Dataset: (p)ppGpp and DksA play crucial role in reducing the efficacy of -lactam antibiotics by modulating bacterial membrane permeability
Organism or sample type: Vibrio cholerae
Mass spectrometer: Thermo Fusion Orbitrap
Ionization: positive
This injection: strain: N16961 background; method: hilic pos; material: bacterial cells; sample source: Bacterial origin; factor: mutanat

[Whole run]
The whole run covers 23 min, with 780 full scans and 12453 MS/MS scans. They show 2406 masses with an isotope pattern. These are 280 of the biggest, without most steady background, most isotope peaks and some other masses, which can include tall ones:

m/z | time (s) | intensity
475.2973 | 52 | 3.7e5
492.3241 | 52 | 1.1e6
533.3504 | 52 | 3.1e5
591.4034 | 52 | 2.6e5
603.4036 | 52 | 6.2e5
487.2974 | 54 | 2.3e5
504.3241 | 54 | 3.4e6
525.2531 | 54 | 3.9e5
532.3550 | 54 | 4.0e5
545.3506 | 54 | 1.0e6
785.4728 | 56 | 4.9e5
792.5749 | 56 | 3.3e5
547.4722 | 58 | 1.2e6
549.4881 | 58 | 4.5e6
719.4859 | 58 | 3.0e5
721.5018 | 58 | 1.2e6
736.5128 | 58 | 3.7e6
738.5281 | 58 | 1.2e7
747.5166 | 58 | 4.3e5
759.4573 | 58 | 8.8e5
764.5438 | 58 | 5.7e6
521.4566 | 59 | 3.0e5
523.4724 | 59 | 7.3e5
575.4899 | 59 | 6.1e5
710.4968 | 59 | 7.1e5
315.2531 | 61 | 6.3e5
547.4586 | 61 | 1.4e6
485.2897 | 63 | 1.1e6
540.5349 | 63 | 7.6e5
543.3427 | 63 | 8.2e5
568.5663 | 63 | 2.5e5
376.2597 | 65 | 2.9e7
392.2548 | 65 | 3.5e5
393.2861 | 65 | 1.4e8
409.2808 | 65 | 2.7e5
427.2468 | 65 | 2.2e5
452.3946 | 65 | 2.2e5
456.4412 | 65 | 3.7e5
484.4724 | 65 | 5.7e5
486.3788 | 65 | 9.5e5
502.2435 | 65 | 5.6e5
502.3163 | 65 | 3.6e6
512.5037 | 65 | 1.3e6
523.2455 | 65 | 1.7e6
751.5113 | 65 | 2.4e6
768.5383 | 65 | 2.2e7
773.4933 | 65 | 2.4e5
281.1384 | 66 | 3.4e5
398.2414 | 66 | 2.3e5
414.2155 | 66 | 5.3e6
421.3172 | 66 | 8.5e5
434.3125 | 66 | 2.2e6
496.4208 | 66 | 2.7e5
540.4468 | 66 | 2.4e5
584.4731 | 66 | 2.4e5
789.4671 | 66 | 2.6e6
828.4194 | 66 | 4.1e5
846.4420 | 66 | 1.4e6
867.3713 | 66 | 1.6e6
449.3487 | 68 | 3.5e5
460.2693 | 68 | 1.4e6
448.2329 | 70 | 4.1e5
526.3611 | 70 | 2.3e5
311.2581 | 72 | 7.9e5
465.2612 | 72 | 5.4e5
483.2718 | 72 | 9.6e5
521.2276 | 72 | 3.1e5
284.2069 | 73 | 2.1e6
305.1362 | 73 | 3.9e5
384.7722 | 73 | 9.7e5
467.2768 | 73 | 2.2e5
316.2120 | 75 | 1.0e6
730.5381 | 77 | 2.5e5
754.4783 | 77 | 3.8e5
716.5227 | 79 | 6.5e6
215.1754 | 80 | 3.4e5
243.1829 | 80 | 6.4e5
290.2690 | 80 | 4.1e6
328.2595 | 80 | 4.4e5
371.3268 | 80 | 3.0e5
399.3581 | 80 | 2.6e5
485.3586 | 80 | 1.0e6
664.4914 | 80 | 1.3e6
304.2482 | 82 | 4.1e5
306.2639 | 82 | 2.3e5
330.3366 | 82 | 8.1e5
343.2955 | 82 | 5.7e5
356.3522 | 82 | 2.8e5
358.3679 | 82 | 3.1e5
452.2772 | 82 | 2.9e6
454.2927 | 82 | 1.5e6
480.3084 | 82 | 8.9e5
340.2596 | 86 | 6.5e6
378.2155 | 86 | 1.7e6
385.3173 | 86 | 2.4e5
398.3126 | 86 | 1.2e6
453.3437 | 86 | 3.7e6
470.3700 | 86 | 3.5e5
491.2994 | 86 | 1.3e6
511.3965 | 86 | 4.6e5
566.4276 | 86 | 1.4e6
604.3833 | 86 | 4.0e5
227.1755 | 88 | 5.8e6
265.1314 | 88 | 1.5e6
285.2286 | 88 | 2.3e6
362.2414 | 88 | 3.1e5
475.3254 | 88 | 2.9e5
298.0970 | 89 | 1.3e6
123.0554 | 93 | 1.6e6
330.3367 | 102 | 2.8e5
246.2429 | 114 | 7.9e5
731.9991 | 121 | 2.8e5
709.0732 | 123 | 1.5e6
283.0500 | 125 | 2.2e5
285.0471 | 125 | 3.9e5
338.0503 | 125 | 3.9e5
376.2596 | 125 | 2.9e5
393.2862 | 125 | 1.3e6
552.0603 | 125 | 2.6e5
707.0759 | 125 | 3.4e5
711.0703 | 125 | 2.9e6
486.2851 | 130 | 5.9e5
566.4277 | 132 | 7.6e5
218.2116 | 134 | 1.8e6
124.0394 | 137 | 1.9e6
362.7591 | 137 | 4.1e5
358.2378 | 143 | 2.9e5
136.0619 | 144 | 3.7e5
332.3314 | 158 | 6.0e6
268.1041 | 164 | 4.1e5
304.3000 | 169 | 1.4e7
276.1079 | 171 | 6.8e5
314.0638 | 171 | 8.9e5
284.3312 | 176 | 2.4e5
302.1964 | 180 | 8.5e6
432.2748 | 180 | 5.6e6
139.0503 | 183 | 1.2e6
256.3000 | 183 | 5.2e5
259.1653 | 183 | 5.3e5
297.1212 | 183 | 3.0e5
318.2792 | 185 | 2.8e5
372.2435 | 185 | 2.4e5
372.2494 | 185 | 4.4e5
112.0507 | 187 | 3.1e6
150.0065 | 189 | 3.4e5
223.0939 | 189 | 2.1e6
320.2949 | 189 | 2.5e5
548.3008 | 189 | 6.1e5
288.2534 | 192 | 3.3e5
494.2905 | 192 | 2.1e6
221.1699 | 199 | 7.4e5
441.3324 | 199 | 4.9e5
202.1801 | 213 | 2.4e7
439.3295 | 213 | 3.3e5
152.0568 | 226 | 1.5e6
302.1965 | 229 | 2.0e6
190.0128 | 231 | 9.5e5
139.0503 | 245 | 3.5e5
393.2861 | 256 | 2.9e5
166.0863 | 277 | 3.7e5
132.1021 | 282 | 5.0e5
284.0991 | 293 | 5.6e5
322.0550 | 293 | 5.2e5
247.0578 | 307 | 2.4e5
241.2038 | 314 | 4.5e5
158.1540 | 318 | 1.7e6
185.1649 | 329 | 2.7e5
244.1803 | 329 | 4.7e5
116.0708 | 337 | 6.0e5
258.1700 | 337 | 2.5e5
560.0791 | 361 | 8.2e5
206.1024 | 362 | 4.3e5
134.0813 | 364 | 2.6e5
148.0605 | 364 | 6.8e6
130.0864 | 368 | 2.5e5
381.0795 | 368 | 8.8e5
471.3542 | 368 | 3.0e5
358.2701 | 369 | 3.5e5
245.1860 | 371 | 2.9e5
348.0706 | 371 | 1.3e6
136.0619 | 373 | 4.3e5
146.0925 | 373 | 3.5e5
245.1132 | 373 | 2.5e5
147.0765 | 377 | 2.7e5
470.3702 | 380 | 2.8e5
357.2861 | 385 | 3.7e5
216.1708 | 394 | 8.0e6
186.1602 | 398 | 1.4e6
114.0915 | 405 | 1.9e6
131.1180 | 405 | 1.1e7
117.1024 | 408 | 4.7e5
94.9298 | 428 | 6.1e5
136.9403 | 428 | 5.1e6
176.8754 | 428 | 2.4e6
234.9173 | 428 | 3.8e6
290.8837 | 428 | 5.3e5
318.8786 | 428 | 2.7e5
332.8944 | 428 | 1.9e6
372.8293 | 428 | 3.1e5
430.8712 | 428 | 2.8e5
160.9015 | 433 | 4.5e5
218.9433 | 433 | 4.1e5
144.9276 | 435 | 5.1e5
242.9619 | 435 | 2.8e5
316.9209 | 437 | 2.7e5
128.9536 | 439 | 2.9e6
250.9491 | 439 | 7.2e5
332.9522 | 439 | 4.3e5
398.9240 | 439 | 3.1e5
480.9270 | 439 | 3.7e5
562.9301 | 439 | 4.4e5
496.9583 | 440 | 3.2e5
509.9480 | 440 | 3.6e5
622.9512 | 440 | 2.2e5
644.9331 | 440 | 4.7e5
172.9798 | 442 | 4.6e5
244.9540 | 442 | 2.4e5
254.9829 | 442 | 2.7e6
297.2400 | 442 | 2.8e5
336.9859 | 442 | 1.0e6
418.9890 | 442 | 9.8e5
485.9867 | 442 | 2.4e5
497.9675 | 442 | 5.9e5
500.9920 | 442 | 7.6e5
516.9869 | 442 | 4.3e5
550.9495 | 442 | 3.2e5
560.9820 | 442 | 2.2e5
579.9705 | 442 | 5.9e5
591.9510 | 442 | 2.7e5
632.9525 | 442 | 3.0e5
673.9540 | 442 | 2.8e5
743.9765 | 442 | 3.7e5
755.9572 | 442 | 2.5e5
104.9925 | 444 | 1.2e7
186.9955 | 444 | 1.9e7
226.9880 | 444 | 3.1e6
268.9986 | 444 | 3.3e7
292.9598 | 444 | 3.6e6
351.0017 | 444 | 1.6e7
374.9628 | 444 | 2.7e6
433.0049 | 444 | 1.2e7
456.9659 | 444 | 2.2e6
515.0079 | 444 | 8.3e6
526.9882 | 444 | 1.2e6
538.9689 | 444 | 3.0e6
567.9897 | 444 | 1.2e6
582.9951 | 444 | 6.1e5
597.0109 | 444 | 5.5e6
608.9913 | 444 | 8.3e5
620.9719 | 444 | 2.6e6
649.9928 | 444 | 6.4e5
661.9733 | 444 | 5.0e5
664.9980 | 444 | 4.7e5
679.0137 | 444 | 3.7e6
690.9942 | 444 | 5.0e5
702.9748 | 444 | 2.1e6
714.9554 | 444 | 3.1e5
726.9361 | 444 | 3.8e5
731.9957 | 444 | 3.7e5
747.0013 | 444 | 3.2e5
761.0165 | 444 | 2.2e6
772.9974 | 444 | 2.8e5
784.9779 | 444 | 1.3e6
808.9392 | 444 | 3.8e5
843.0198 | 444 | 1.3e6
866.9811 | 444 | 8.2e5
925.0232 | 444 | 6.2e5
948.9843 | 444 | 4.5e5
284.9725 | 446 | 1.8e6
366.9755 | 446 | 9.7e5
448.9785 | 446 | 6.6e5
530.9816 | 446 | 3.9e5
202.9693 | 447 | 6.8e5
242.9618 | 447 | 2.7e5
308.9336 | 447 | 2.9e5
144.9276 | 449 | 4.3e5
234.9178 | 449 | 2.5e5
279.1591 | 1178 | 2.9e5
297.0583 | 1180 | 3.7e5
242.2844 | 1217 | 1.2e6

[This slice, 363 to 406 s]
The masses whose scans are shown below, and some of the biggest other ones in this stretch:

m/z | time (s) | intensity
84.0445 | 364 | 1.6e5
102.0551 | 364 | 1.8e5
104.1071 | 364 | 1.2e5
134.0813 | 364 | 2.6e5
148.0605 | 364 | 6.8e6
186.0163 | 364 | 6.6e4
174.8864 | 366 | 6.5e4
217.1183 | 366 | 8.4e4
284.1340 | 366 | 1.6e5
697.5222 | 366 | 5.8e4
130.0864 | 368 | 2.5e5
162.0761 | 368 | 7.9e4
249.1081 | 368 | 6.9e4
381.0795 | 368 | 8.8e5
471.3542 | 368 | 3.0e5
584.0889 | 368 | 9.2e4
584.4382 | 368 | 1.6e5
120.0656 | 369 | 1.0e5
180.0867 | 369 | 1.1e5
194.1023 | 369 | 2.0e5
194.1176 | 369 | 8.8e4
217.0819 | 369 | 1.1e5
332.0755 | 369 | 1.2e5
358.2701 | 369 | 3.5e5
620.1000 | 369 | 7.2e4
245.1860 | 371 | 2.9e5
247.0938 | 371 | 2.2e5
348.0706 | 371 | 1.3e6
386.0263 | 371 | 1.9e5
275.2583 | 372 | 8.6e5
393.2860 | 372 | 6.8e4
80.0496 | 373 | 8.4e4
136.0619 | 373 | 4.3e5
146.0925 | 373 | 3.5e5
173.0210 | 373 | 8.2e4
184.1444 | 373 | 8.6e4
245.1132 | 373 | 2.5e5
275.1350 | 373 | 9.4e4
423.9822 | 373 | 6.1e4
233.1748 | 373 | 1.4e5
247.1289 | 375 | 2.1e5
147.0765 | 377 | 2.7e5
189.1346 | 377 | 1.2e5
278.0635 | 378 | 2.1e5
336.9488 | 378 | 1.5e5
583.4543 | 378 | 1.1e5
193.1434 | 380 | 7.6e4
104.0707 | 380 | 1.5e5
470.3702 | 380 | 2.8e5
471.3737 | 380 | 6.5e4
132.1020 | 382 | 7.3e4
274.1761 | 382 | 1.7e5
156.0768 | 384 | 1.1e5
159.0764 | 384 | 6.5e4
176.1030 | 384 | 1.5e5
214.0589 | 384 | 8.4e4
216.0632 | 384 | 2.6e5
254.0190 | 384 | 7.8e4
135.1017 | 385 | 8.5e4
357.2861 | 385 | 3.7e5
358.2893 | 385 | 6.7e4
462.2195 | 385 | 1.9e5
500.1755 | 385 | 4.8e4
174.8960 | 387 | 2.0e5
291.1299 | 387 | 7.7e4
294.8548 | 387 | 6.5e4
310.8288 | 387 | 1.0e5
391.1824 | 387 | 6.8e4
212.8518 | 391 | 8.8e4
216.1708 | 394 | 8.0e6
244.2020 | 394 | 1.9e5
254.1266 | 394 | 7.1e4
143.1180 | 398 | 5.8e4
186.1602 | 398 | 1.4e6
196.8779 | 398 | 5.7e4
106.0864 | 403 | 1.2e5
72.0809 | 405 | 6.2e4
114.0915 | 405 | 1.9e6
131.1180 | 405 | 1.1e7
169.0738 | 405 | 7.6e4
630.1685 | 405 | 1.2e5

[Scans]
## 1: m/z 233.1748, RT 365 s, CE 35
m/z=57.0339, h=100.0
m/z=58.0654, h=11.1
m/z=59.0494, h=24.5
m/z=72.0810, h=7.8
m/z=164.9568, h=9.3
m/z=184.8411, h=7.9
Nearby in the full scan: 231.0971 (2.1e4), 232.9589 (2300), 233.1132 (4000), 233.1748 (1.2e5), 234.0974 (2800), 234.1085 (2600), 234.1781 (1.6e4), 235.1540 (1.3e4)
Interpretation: Ion formula C12H25O4+; adduct and structure open. Estimated probability 0.90.
Candidates, with the chance of each:
  Tetrapropylene glycol, CC(O)COC(C)COC(C)COC(C)CO as [M+H-H2O]+, p=0.04
  CC(O)COC(C)COCC(C)OCC(C)O as [M+H-H2O]+, p=0.03
  CC=COCC(C)OCC(C)OCC(C)O as [M+H]+, p=0.03
  something else, p=0.90
Fragment ions:
  m/z 57.0339 C3H5O+
  m/z 59.0494 C3H7O+

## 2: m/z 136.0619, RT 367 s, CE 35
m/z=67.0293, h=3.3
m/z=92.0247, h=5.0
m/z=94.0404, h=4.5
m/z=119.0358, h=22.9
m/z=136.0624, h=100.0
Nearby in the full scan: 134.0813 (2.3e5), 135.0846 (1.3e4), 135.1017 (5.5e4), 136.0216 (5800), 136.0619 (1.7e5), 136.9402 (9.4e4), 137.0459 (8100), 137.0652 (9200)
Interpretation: Ion formula C5H6N5+; adduct and structure open. Estimated probability 1.00. Likely class: Imidazopyrimidines. Possibly formed in the source.
Fragment ions:
  m/z 67.0293 C3H3N2+ (C2H3N3 lost)
  m/z 92.0247 C4H2N3+ (CH4N2 lost)
  m/z 94.0404 C4H4N3+ (CH2N2 lost)
  m/z 119.0358 C5H3N4+ (NH3 lost)
  m/z 136.0624 precursor

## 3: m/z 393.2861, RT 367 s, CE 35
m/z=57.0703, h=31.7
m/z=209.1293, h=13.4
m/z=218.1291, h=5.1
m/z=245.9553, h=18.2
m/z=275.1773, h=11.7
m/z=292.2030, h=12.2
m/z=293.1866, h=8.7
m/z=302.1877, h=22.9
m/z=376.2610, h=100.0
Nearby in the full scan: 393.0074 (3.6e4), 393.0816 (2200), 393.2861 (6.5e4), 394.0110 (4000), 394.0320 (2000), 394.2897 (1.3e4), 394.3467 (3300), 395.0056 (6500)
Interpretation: Ion C21H37N4O3+, likely [M+NH4]+ of C21H33N3O3; structure open. Estimated probability 0.78.
Candidates for C21H33N3O3 [M+NH4]+, with the chance of each:
  CC(C)(C)C(=O)Nc1cc(NC(=O)C(C)(C)C)cc(NC(=O)C(C)(C)C)c1, p=0.46
  CC(C)CC(=O)Nc1cc(NC(=O)C(C)(C)C)cc(NC(=O)C(C)(C)C)c1, p=0.03
  CC(C)(C)C(=O)Nc1ccc(NC(=O)C(C)(C)C)c(NC(=O)C(C)(C)C)c1, p=0.03
  something else, p=0.48
Fragment ions:
  m/z 57.0703 C4H9+
  m/z 209.1293 C11H17N2O2+
  m/z 218.1291 C12H16N3O+
  m/z 275.1773 C16H23N2O2+
  m/z 292.2030 C16H26N3O2+
  m/z 293.1866 C16H25N2O3+
  m/z 376.2610 C21H34N3O3+ (NH3 lost)

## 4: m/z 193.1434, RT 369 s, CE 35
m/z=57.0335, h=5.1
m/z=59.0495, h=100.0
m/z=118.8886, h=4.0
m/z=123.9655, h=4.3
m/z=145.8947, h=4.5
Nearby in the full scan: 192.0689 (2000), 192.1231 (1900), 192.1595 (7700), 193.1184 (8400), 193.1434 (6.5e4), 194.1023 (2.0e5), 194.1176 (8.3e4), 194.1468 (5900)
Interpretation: Ion formula C9H21O4+; adduct and structure open. Estimated probability 0.98.
Fragment ions:
  m/z 57.0335 C3H5O+
  m/z 59.0495 C3H7O+

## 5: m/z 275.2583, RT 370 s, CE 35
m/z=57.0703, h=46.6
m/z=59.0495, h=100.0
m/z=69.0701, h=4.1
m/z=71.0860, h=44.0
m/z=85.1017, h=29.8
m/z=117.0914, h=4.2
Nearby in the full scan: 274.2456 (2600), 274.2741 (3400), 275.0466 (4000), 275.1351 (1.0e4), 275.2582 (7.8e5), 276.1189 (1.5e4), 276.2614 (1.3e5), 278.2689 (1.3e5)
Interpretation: Ion C16H35O3+, likely [M+H]+ of C16H34O3; structure open. Estimated probability 0.99.
Candidates for C16H34O3 [M+H]+, with the chance of each:
  1-(1-decoxypropan-2-yloxy)propan-2-ol, CCCCCCCCCCOCC(C)OCC(C)O, p=0.11
  CC(C)CCCC(C)CCOCC(C)OCC(C)O (in silico), p=0.08
  something else, p=0.81
Fragment ions:
  m/z 57.0703 C4H9+
  m/z 59.0495 C3H7O+
  m/z 69.0701 C5H9+
  m/z 71.0860 C5H11+
  m/z 85.1017 C6H13+
  m/z 117.0914 C6H13O2+

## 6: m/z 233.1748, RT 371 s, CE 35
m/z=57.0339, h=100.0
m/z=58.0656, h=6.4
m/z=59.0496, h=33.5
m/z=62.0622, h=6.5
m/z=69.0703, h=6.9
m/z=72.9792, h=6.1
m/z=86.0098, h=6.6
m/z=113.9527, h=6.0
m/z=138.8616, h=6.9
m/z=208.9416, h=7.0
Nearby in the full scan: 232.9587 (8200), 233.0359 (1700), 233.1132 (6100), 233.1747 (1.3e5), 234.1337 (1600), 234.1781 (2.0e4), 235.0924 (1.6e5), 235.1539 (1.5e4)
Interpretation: Ion formula C12H25O4+; adduct and structure open. Estimated probability 0.91.
Fragment ions:
  m/z 57.0339 C3H5O+
  m/z 59.0496 C3H7O+
  m/z 69.0703 C5H9+

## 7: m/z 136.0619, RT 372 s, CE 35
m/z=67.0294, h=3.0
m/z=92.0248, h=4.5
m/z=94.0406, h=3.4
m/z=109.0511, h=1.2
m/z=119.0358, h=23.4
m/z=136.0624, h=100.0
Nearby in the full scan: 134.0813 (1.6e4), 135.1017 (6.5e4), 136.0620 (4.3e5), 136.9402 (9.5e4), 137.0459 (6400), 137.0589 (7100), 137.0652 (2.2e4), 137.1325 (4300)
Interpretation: C5H5N5, seen as [M+H]+. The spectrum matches Adenine, c1nc2ncnc(N)c2[nH]1 (MSI level 2).
Fragment ions:
  m/z 67.0294 C3H3N2+ (C2H3N3 lost)
  m/z 92.0248 C4H2N3+ (CH4N2 lost)
  m/z 94.0406 C4H4N3+ (CH2N2 lost)
  m/z 109.0511 C4H5N4+ (HCN lost)
  m/z 119.0358 C5H3N4+ (NH3 lost)
  m/z 136.0624 precursor

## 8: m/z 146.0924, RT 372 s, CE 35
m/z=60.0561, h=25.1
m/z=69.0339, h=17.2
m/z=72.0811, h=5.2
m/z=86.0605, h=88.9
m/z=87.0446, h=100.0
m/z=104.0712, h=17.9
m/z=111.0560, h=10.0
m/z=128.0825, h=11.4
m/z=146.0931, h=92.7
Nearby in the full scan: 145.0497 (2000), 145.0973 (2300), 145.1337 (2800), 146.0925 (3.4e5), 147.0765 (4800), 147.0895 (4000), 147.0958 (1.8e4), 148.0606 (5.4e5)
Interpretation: Neutral formula C5H11N3O2 ([M+H]+); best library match 4-guanidinobutanoic acid, SMILES N=C(N)NCCCC(=O)O. No standard was run, so an isomer is possible.
Fragment ions:
  m/z 69.0339 C4H5O+ (CH7N3O lost)
  m/z 86.0605 C4H8NO+ (CH4N2O lost)
  m/z 87.0446 C4H7O2+ (*CCCC(=O)O)
  m/z 104.0712 C4H10NO2+ (CH2N2 lost)
  m/z 111.0560 C5H7N2O+ (H2O + NH3 lost)
  m/z 128.0825 C5H10N3O+ (H2O lost)
  m/z 146.0931 precursor

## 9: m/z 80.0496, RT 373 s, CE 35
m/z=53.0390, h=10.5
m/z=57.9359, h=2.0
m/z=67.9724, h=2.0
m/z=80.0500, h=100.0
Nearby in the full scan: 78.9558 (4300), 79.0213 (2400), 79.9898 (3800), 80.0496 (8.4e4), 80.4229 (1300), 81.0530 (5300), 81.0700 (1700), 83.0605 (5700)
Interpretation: Ion formula C5H6N+; adduct and structure open. Estimated probability 1.00.
Fragment ions:
  m/z 53.0390 C4H5+ (HCN lost)
  m/z 80.0500 precursor

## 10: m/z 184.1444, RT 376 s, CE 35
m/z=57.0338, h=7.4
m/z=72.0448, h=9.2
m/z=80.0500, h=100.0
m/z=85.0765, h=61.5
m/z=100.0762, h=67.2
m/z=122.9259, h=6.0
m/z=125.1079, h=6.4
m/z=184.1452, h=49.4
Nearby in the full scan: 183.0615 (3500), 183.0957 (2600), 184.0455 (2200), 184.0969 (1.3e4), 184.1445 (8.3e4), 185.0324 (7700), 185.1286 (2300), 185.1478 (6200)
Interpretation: Ion formula C9H18N3O+; adduct and structure open. Estimated probability 0.99.
Fragment ions:
  m/z 57.0338 C3H5O+
  m/z 72.0448 C3H6NO+
  m/z 80.0500 C5H6N+
  m/z 85.0765 C4H9N2+ (C5H9NO lost)
  m/z 100.0762 C5H10NO+ (C4H8N2 lost)
  m/z 125.1079 C7H13N2+ (C2H5NO lost)
  m/z 184.1452 precursor

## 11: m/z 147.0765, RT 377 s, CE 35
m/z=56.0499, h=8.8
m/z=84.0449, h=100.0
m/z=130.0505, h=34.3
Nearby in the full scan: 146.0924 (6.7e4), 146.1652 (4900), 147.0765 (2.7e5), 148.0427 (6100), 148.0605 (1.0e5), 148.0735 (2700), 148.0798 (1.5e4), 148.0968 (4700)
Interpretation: Putatively Glutamine (C5H10N2O3, [M+H]+): N=C(O)CCC(N)C(=O)O Regioisomers cannot be ruled out by MS2.
Fragment ions:
  m/z 56.0499 C3H6N+ (C2H5NO3 lost)
  m/z 84.0449 C4H6NO+ (CH5NO2 lost)
  m/z 130.0505 C5H8NO3+ (NH3 lost)

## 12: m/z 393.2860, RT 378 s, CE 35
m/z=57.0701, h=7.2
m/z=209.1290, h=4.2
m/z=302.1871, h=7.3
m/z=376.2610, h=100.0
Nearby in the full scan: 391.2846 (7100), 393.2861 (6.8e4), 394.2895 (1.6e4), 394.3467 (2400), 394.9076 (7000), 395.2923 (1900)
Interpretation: [M+NH4]+ of C21H33N3O3; a weak lead is CC(C)(C)C(=O)Nc1cc(NC(=O)C(C)(C)C)cc(NC(=O)C(C)(C)C)c1 or something close to it. Estimated probability 0.51.
Candidates for C21H33N3O3 [M+NH4]+, with the chance of each:
  CC(C)(C)C(=O)Nc1cc(NC(=O)C(C)(C)C)cc(NC(=O)C(C)(C)C)c1, p=0.36
  something else, p=0.64
Fragment ions:
  m/z 57.0701 C4H9+
  m/z 209.1290 C11H17N2O2+
  m/z 376.2610 C21H34N3O3+ (NH3 lost)

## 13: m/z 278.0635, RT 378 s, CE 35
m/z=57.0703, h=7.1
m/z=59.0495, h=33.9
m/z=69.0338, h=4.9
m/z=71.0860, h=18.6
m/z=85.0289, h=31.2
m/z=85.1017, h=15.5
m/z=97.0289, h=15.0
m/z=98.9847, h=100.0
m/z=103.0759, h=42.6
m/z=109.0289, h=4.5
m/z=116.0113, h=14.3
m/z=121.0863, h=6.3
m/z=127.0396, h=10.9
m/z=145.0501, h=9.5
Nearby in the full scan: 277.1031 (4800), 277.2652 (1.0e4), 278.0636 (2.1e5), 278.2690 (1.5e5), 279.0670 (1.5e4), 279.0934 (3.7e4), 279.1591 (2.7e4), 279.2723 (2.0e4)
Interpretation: Ion C6H17NO9P+, likely [M+NH4]+ of C6H13O9P; structure open. Estimated probability 0.98.
Candidates for C6H13O9P [M+NH4]+, with the chance of each:
  Glucose 6-phosphate, O=P(O)(O)OCC1OC(O)C(O)C(O)C1O, p=0.45
  something else, p=0.55
Fragment ions:
  m/z 57.0703 C4H9+
  m/z 59.0495 C3H7O+
  m/z 69.0338 C4H5O+
  m/z 71.0860 C5H11+
  m/z 85.0289 C4H5O2+
  m/z 85.1017 C6H13+
  m/z 97.0289 C5H5O2+
  m/z 98.9847 H4O4P+
  m/z 103.0759 C5H11O2+
  m/z 109.0289 C6H5O2+
  m/z 121.0863 C5H13O3+
  m/z 127.0396 C6H7O3+
  m/z 145.0501 C6H9O4+

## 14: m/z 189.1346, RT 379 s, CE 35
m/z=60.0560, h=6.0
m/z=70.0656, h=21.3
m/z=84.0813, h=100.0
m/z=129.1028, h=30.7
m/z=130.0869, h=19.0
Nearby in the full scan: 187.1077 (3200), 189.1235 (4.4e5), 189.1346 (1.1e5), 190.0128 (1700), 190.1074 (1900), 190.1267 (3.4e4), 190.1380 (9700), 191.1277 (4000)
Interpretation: Ion formula C7H17N4O2+; adduct and structure open. Estimated probability 1.00.
Fragment ions:
  m/z 70.0656 C4H8N+
  m/z 84.0813 C5H10N+
  m/z 129.1028 C6H13N2O+ (CH4N2O lost)
  m/z 130.0869 C6H12NO2+ (CH5N3 lost)

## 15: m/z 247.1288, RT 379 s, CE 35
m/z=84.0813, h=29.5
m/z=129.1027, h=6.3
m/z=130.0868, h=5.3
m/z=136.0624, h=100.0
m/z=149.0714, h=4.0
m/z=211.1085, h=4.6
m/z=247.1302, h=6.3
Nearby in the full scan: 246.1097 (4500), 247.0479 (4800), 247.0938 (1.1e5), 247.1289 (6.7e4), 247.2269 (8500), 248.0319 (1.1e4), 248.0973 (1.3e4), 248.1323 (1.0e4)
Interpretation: Tentative composition C10H19N2O5+. This scan alone may not settle the call. The spectrum may be mixed.

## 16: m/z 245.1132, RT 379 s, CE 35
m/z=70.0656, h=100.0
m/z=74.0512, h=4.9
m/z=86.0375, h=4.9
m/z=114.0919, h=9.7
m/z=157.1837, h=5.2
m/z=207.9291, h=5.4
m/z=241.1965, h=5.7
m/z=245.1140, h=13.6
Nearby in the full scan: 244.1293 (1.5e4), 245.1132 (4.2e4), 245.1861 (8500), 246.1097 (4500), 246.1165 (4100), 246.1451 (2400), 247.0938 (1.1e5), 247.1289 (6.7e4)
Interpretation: Ion formula C10H17N2O5+; adduct and structure open. This scan alone may not settle the call. Estimated probability 0.90.
Candidates for C10H16N2O5 [M+H]+, with the chance of each:
  Prolylglutamic acid, O=C(O)CCC(NC(=O)C1CCCN1)C(=O)O, p=0.30
  something else, p=0.70
Fragment ions:
  m/z 70.0656 C4H8N+
  m/z 114.0919 C6H12NO+
  m/z 245.1140 precursor

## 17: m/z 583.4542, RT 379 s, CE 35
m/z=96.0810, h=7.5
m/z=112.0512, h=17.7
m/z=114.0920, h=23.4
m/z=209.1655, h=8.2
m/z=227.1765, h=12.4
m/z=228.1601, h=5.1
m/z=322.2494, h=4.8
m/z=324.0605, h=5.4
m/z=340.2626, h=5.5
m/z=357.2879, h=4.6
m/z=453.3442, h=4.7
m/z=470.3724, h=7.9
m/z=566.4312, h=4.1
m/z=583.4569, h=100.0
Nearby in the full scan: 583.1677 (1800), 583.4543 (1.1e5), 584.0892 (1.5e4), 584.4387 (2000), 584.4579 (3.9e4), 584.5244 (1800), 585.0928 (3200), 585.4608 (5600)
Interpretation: Tentative composition C30H59N6O5+. Estimated probability 0.72.
Fragment ions:
  m/z 96.0810 C6H10N+
  m/z 112.0512 C4H6N3O+
  m/z 114.0920 C6H12NO+
  m/z 209.1655 C12H21N2O+
  m/z 227.1765 C12H23N2O2+
  m/z 228.1601 C12H22NO3+
  m/z 357.2879 C18H37N4O3+
  m/z 453.3442 C24H45N4O4+
  m/z 470.3724 C24H48N5O4+
  m/z 566.4312 C30H56N5O5+ (NH3 lost)
  m/z 583.4569 precursor

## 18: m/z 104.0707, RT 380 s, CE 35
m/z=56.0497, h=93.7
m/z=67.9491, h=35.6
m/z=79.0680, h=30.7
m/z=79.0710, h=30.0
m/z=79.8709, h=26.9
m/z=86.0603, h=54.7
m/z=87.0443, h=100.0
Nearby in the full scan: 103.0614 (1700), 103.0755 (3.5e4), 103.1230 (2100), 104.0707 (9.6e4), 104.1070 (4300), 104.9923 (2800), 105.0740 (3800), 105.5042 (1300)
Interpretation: Ion formula C4H10NO2+; adduct and structure open. Estimated probability 0.98.
Candidates for C4H9NO2 [M+H]+, with the chance of each:
  (2-aminooxetan-2-yl)methanol, NC1(CO)CCO1, p=0.14
  gamma-Aminobutyric acid, NCCCC(=O)O, p=0.06
  CC=C(C)N(O)O, p=0.04
  something else, p=0.76
Fragment ions:
  m/z 56.0497 C3H6N+ (CH4O2 lost)
  m/z 86.0603 C4H8NO+ (H2O lost)
  m/z 87.0443 C4H7O2+ (NH3 lost)

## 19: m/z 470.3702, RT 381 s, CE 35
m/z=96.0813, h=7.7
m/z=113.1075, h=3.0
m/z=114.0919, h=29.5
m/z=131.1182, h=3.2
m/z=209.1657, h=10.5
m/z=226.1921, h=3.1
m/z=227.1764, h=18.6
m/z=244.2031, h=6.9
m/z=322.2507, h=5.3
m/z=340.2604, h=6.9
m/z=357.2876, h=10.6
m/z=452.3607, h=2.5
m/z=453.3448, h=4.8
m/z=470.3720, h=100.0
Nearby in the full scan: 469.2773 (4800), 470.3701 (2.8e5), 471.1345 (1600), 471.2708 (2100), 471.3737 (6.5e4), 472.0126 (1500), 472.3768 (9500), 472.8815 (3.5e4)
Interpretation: Ion formula C24H48N5O4+; adduct and structure open. Estimated probability 0.99. Likely class: Carboxylic acids and derivatives.
Fragment ions:
  m/z 96.0813 C6H10N+
  m/z 113.1075 C6H13N2+
  m/z 114.0919 C6H12NO+
  m/z 131.1182 C6H15N2O+
  m/z 209.1657 C12H21N2O+
  m/z 226.1921 C12H24N3O+
  m/z 227.1764 C12H23N2O2+
  m/z 244.2031 C12H26N3O2+
  m/z 322.2507 C18H32N3O2+
  m/z 340.2604 C18H34N3O3+
  m/z 357.2876 C18H37N4O3+
  m/z 452.3607 C24H46N5O3+ (H2O lost)
  m/z 453.3448 C24H45N4O4+ (NH3 lost)
  m/z 470.3720 precursor

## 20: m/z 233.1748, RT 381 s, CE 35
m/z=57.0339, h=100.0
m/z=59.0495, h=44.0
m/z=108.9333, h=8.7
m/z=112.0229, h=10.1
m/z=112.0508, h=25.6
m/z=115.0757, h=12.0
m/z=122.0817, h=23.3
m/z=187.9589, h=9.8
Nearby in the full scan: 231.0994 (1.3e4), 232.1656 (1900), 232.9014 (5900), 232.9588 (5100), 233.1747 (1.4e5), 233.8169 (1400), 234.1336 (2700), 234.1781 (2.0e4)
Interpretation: Tentative composition C12H25O4+. Estimated probability 0.77.
Fragment ions:
  m/z 57.0339 C3H5O+
  m/z 59.0495 C3H7O+
  m/z 115.0757 C6H11O2+

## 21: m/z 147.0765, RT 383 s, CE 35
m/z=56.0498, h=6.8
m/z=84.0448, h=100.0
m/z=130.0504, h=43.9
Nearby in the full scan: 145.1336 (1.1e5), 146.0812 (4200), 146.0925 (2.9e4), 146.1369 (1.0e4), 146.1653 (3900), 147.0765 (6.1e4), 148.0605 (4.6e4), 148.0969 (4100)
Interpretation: Likely Glutamine, NC(=O)CCC(N)C(=O)O (C5H10N2O3, [M+H]+). Estimated probability 0.75. Likely class: Carboxylic acids and derivatives.
Candidates for C5H10N2O3 [M+H]+, with the chance of each:
  Glutamine, NC(=O)CCC(N)C(=O)O, p=0.75
  [(1R)-1,4-diamino-4-oxobutyl] formate, NC(=O)CCC(N)OC=O, p=0.04
  4-amino-4-formamidobutanoic acid, NC(CCC(=O)O)NC=O, p=0.03
  something else, p=0.18
Fragment ions:
  m/z 56.0498 C3H6N+ (C2H5NO3 lost)
  m/z 84.0448 C4H6NO+ (CH5NO2 lost)
  m/z 130.0504 C5H8NO3+ (NH3 lost)

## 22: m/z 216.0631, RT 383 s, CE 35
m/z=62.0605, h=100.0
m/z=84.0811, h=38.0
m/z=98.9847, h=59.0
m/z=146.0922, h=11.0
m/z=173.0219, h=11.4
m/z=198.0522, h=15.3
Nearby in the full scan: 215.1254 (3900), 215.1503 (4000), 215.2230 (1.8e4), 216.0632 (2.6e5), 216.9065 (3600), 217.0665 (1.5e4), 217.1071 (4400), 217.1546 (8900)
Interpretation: Likely glycerol-3-phosphoethanolamine, NCCOP(=O)(O)OCC(O)CO (C5H14NO6P, [M+H]+). Estimated probability 0.85.
Candidates for C5H14NO6P [M+H]+, with the chance of each:
  glycerol-3-phosphoethanolamine, NCCOP(=O)(O)OCC(O)CO, p=0.85
  something else, p=0.15
Fragment ions:
  m/z 62.0605 C2H8NO+
  m/z 84.0811 C5H10N+
  m/z 98.9847 H4O4P+
  m/z 173.0219 C3H10O6P+ (C2H5N lost)

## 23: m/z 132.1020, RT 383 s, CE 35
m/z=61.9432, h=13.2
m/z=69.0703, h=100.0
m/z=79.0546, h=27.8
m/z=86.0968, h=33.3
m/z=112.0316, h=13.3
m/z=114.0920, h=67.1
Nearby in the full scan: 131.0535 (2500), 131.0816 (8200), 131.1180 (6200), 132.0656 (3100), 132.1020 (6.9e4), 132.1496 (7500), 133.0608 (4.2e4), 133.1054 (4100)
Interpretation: Ion C6H14NO2+, likely [M+H]+ of C6H13NO2; structure open. Estimated probability 0.94.
Candidates for C6H13NO2 [M+H]+, with the chance of each:
  Aminocaproic acid, NCCCCCC(=O)O, p=0.44
  5-amino-3-methylpentanoic acid, CC(CCN)CC(=O)O, p=0.04
  something else, p=0.52
Fragment ions:
  m/z 69.0703 C5H9+ (CH5NO2 lost)
  m/z 79.0546 C6H7+ (2 H2O + NH3 lost)
  m/z 86.0968 C5H12N+ (CH2O2 lost)
  m/z 114.0920 C6H12NO+ (H2O lost)

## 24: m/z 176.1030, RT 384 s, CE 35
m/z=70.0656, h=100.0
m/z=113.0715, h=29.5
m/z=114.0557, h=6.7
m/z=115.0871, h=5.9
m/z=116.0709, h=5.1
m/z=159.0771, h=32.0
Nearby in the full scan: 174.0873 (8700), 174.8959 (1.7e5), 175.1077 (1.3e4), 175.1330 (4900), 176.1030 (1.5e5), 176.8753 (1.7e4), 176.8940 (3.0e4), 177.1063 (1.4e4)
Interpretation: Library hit: Citrulline; C6H13N3O3; [M+H]+; NC(CCCNC(N)=O)C(=O)O.
Fragment ions:
  m/z 70.0656 C4H8N+
  m/z 113.0715 C5H9N2O+ (CH5NO2 lost)
  m/z 114.0557 C5H8NO2+ (CH6N2O lost)
  m/z 115.0871 C5H11N2O+ (CH3NO2 lost)
  m/z 116.0709 C5H10NO2+ (*CCCC(N)C(=O)O)
  m/z 159.0771 C6H11N2O3+ (NH3 lost)

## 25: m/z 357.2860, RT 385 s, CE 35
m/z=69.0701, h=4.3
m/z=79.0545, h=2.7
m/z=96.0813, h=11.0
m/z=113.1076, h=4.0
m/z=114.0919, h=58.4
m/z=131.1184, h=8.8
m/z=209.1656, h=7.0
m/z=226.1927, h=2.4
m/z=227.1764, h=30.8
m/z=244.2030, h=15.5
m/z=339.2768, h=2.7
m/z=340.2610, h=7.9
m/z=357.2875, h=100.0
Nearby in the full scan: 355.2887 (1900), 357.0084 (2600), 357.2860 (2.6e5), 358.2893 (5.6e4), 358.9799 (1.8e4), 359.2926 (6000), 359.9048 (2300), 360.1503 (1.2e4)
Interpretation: Ion C18H37N4O3+, likely [M+H]+ of C18H36N4O3; structure open. Estimated probability 0.98.
Candidates for C18H36N4O3 [M+H]+, with the chance of each:
  NCCCCCC(=O)NCCCCCC(=O)NCCCCCC(N)=O (in silico), p=0.21
  something else, p=0.79
Fragment ions:
  m/z 69.0701 C5H9+
  m/z 79.0545 C6H7+
  m/z 96.0813 C6H10N+
  m/z 113.1076 C6H13N2+
  m/z 114.0919 C6H12NO+
  m/z 131.1184 C6H15N2O+
  m/z 209.1656 C12H21N2O+
  m/z 226.1927 C12H24N3O+
  m/z 227.1764 C12H23N2O2+
  m/z 244.2030 C12H26N3O2+
  m/z 339.2768 C18H35N4O2+ (H2O lost)
  m/z 340.2610 C18H34N3O3+ (NH3 lost)
  m/z 357.2875 precursor

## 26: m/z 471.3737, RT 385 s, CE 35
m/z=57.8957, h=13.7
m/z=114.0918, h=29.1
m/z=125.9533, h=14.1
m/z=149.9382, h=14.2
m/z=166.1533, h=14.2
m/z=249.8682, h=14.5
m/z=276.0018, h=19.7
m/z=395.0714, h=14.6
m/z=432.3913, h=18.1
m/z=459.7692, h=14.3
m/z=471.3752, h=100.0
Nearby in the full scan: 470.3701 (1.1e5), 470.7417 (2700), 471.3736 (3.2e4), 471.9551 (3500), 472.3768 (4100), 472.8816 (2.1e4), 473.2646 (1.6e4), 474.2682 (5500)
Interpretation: Ion formula C24H48N5O4+; adduct and structure open. The selected precursor is its M+1 isotope peak.

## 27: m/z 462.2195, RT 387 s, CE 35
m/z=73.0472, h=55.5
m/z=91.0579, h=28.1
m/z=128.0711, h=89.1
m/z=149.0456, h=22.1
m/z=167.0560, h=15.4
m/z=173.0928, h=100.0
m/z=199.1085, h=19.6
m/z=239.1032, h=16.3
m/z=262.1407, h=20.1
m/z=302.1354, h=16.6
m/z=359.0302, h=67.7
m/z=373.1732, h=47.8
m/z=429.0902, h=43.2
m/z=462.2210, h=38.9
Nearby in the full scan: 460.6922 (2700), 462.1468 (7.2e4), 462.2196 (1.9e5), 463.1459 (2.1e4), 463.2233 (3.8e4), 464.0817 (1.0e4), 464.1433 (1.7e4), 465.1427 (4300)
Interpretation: [M+H]+ of C18H31N5O9; a weak lead is Ala-gamma-Glu-meso-Dap-Ala, CC(N)C(=O)NC(CCC(=O)NC(CCCC(N)C(=O)O)C(=O)NC(C)C(=O)O)C(=O)O or something close to it. Estimated probability 0.67.
Fragment ions:
  m/z 128.0711 C6H10NO2+
  m/z 167.0560 C5H11O6+
  m/z 173.0928 C7H13N2O3+
  m/z 199.1085 C9H15N2O3+
  m/z 239.1032 C11H15N2O4+
  m/z 262.1407 C10H20N3O5+
  m/z 302.1354 C12H20N3O6+
  m/z 373.1732 C15H25N4O7+ (C3H7NO2 lost)
  m/z 462.2210 precursor

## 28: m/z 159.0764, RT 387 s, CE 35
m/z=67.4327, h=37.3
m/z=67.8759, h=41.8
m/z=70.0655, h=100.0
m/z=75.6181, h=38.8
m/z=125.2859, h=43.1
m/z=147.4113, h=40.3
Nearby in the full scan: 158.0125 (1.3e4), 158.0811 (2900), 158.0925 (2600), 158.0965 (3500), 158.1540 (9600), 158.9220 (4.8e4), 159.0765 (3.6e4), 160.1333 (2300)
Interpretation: Comes out with scan 24, and the two masses fit one molecule, C6H13N3O3, as [M+H]+ there and [M+H-NH3]+ here. The ion is then C6H11N2O3+.

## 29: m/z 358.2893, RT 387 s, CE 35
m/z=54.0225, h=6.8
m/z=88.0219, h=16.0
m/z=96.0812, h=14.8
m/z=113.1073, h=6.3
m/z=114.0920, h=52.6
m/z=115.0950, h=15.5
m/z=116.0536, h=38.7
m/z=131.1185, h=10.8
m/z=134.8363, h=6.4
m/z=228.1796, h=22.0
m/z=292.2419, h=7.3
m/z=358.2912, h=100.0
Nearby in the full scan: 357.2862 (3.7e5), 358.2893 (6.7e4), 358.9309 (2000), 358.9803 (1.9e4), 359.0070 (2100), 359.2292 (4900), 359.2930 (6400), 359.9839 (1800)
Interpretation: Ion formula C18H37N4O3+; adduct and structure open. The selected precursor is its M+1 isotope peak.

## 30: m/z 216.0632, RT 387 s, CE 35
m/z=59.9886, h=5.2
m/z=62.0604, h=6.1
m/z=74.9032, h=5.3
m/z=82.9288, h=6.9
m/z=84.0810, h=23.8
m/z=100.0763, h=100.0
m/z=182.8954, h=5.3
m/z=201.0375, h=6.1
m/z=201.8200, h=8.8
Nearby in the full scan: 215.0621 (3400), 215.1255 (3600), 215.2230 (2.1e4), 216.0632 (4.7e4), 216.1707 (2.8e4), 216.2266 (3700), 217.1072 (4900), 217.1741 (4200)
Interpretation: Tentative composition C5H15NO6P+. Estimated probability 0.51.
Fragment ions:
  m/z 62.0604 C2H8NO+
  m/z 84.0810 C5H10N+
  m/z 100.0763 C5H10NO+

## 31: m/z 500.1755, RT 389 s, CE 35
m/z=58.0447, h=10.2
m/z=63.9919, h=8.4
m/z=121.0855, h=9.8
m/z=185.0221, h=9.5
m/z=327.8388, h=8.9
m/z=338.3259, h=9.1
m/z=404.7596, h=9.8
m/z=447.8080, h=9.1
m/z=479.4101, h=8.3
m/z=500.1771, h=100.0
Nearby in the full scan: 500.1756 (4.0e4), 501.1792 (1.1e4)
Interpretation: Appears at about the same time as scan 27, and the two masses fit one molecule, C18H31N5O9, as [M+H]+ there and [M+K]+ here. So this ion is probably C18H31KN5O9+.

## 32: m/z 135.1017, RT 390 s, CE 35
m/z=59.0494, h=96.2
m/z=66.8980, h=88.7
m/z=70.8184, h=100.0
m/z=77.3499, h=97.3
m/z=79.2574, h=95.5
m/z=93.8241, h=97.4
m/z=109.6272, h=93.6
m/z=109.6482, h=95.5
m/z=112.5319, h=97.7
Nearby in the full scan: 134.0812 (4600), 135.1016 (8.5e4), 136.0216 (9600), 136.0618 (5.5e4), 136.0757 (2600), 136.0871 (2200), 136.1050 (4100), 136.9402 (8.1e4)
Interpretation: Ion formula C6H15O3+; adduct and structure open. This scan alone may not settle the call. Some main peaks are unassigned, so the spectrum may be mixed.

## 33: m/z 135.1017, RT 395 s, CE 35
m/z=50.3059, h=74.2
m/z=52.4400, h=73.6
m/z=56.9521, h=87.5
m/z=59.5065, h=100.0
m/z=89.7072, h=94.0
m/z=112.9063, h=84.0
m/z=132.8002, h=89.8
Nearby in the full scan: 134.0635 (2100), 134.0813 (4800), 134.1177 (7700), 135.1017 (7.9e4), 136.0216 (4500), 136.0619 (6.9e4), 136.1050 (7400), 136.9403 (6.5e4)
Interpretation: Ion formula C6H15O3+; adduct and structure open. This scan alone may not settle the call. Some main peaks are unassigned, so the spectrum may be mixed.

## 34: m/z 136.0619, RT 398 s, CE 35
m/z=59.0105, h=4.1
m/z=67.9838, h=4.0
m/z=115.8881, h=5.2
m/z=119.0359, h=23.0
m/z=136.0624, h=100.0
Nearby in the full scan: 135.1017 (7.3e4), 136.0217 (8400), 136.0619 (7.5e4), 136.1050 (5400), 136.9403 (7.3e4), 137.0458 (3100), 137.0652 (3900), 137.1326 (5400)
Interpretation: Ion formula C5H6N5+; adduct and structure open. Possibly formed in the source. Estimated probability 1.00.
Fragment ions:
  m/z 119.0359 C5H3N4+ (NH3 lost)
  m/z 136.0624 precursor

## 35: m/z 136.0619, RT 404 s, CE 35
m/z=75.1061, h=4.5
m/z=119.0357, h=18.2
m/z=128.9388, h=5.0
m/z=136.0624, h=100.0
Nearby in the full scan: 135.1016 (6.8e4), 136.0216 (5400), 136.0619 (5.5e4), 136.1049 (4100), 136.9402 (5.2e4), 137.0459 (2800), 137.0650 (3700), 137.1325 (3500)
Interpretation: Ion formula C5H6N5+; adduct and structure open. Estimated probability 1.00.
Fragment ions:
  m/z 119.0357 C5H3N4+ (NH3 lost)
  m/z 136.0624 precursor

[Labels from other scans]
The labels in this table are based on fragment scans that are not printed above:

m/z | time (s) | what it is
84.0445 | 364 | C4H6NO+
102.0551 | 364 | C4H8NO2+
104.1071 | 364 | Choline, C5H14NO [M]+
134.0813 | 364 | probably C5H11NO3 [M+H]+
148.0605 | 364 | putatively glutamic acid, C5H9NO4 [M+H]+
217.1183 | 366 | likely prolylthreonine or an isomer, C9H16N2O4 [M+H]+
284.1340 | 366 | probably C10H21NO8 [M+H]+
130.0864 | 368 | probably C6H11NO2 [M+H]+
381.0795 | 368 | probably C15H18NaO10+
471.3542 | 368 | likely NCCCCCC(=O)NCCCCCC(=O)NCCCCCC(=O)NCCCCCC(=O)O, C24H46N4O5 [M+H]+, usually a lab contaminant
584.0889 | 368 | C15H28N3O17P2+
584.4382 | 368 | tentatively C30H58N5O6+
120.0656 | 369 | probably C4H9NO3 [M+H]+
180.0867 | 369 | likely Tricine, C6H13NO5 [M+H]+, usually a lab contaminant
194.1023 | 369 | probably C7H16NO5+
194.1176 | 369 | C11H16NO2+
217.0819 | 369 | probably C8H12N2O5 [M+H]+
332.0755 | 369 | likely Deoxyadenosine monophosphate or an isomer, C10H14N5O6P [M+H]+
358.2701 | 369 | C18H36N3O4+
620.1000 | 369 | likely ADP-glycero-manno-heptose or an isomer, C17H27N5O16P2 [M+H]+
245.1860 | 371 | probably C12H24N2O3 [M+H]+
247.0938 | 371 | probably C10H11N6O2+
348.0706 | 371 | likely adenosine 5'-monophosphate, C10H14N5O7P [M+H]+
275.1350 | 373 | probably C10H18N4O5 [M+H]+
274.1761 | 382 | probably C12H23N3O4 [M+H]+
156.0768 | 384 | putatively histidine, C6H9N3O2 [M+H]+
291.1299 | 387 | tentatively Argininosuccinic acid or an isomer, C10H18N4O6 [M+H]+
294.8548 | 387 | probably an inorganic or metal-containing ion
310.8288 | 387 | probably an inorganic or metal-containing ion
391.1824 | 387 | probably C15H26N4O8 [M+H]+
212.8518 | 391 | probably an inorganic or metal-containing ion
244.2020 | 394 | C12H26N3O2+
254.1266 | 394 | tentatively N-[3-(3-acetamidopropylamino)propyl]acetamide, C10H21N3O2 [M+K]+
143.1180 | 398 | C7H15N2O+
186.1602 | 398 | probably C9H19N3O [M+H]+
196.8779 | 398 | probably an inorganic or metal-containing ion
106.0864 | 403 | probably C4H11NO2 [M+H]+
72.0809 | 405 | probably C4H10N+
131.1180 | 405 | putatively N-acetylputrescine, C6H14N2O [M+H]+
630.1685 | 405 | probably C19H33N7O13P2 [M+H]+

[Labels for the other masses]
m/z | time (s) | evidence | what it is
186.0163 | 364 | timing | probably [M+K]+ of the molecule that gives 148.0605 (putatively glutamic acid)
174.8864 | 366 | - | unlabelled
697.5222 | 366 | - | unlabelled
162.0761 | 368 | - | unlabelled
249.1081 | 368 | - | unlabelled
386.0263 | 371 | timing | probably [M+K]+ of the molecule that gives 348.0706 (likely adenosine 5'-monophosphate)
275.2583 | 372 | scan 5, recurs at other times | probably C16H34O3 [M+H]+ (perhaps background, or a peak's tail)
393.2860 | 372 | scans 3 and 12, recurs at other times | tentatively CC(C)(C)C(=O)Nc1cc(NC(=O)C(C)(C)C)cc(NC(=O)C(C)(C)C)c1 or an isomer, C21H33N3O3 [M+NH4]+, usually a lab contaminant (perhaps background, or a peak's tail)
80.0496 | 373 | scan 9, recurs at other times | C5H6N+ (perhaps background, or a peak's tail)
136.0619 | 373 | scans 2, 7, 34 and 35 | putatively Adenine, C5H5N5 [M+H]+
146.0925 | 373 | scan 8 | putatively 4-guanidinobutanoic acid, C5H11N3O2 [M+H]+
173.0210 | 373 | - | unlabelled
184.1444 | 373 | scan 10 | C9H18N3O+
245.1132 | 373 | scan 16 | probably C10H17N2O5+
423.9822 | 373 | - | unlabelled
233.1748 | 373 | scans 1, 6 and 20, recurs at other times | C12H25O4+ (perhaps background, or a peak's tail)
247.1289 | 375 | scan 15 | tentatively C10H19N2O5+ (the spectrum may be mixed)
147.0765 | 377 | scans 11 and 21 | putatively Glutamine, C5H10N2O3 [M+H]+
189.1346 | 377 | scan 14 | C7H17N4O2+
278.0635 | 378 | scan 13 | probably C6H13O9P [M+NH4]+
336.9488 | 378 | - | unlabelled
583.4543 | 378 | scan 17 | tentatively C30H59N6O5+
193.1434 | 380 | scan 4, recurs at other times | C9H21O4+ (perhaps background, or a peak's tail)
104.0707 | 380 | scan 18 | C4H10NO2+
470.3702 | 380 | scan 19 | C24H48N5O4+
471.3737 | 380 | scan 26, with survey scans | probably an isotope peak of 470.3702
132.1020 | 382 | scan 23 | probably C6H13NO2 [M+H]+
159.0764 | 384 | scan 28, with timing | probably [M+H-NH3]+ of the molecule that gives 176.1030 (putatively Citrulline)
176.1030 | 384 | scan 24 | putatively Citrulline, C6H13N3O3 [M+H]+
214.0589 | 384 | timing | probably [M+K]+ of the molecule that gives 176.1030 (putatively Citrulline)
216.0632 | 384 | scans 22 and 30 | likely glycerol-3-phosphoethanolamine, C5H14NO6P [M+H]+
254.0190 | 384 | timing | probably [M+K]+ of the molecule that gives 216.0632 (likely glycerol-3-phosphoethanolamine)
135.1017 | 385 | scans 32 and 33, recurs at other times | probably C6H15O3+ (the spectrum may be mixed) (perhaps background, or a peak's tail)
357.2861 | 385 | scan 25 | probably C18H36N4O3 [M+H]+
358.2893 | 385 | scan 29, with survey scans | probably an isotope peak of 357.2861
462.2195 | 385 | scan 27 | tentatively Ala-gamma-Glu-meso-Dap-Ala or an isomer, C18H31N5O9 [M+H]+
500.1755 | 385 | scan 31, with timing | probably [M+K]+ of the molecule that gives 462.2195 (tentatively Ala-gamma-Glu-meso-Dap-Ala or an isomer)
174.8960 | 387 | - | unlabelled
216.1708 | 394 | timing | probably [M+H]+ of the molecule that gives 254.1266 (C10H21N3O2)
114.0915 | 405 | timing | probably [M+H-NH3]+ of the molecule that gives 131.1180 (putatively N-acetylputrescine)
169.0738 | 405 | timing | probably [M+K]+ of the molecule that gives 131.1180 (putatively N-acetylputrescine)

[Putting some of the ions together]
- At 364 s, 2 masses probably come from one molecule, putatively glutamic acid (C5H9NO4): 148.0605 [M+H]+ and 186.0163 [M+K]+.
- At 371 s, 2 masses probably come from one molecule, likely adenosine 5'-monophosphate (C10H14N5O7P): 348.0706 [M+H]+ and 386.0263 [M+K]+.
- At 384 s, 2 masses probably come from one molecule, likely glycerol-3-phosphoethanolamine (C5H14NO6P): 216.0632 [M+H]+ and 254.0190 [M+K]+.
- At 384 s, 3 masses probably come from one molecule, putatively Citrulline (C6H13N3O3): 176.1030 [M+H]+, 214.0589 [M+K]+ and 159.0764 [M+H-NH3]+.
- At 385 s, 2 masses probably come from one molecule, tentatively Ala-gamma-Glu-meso-Dap-Ala or an isomer (C18H31N5O9): 462.2195 [M+H]+ and 500.1755 [M+K]+.
- At 394 s, 2 masses probably come from one molecule, tentatively N-[3-(3-acetamidopropylamino)propyl]acetamide (C10H21N3O2): 254.1266 [M+K]+ and 216.1708 [M+H]+.
- At 405 s, 3 masses probably come from one molecule, putatively N-acetylputrescine (C6H14N2O): 131.1180 [M+H]+, 169.0738 [M+K]+ and 114.0915 [M+H-NH3]+.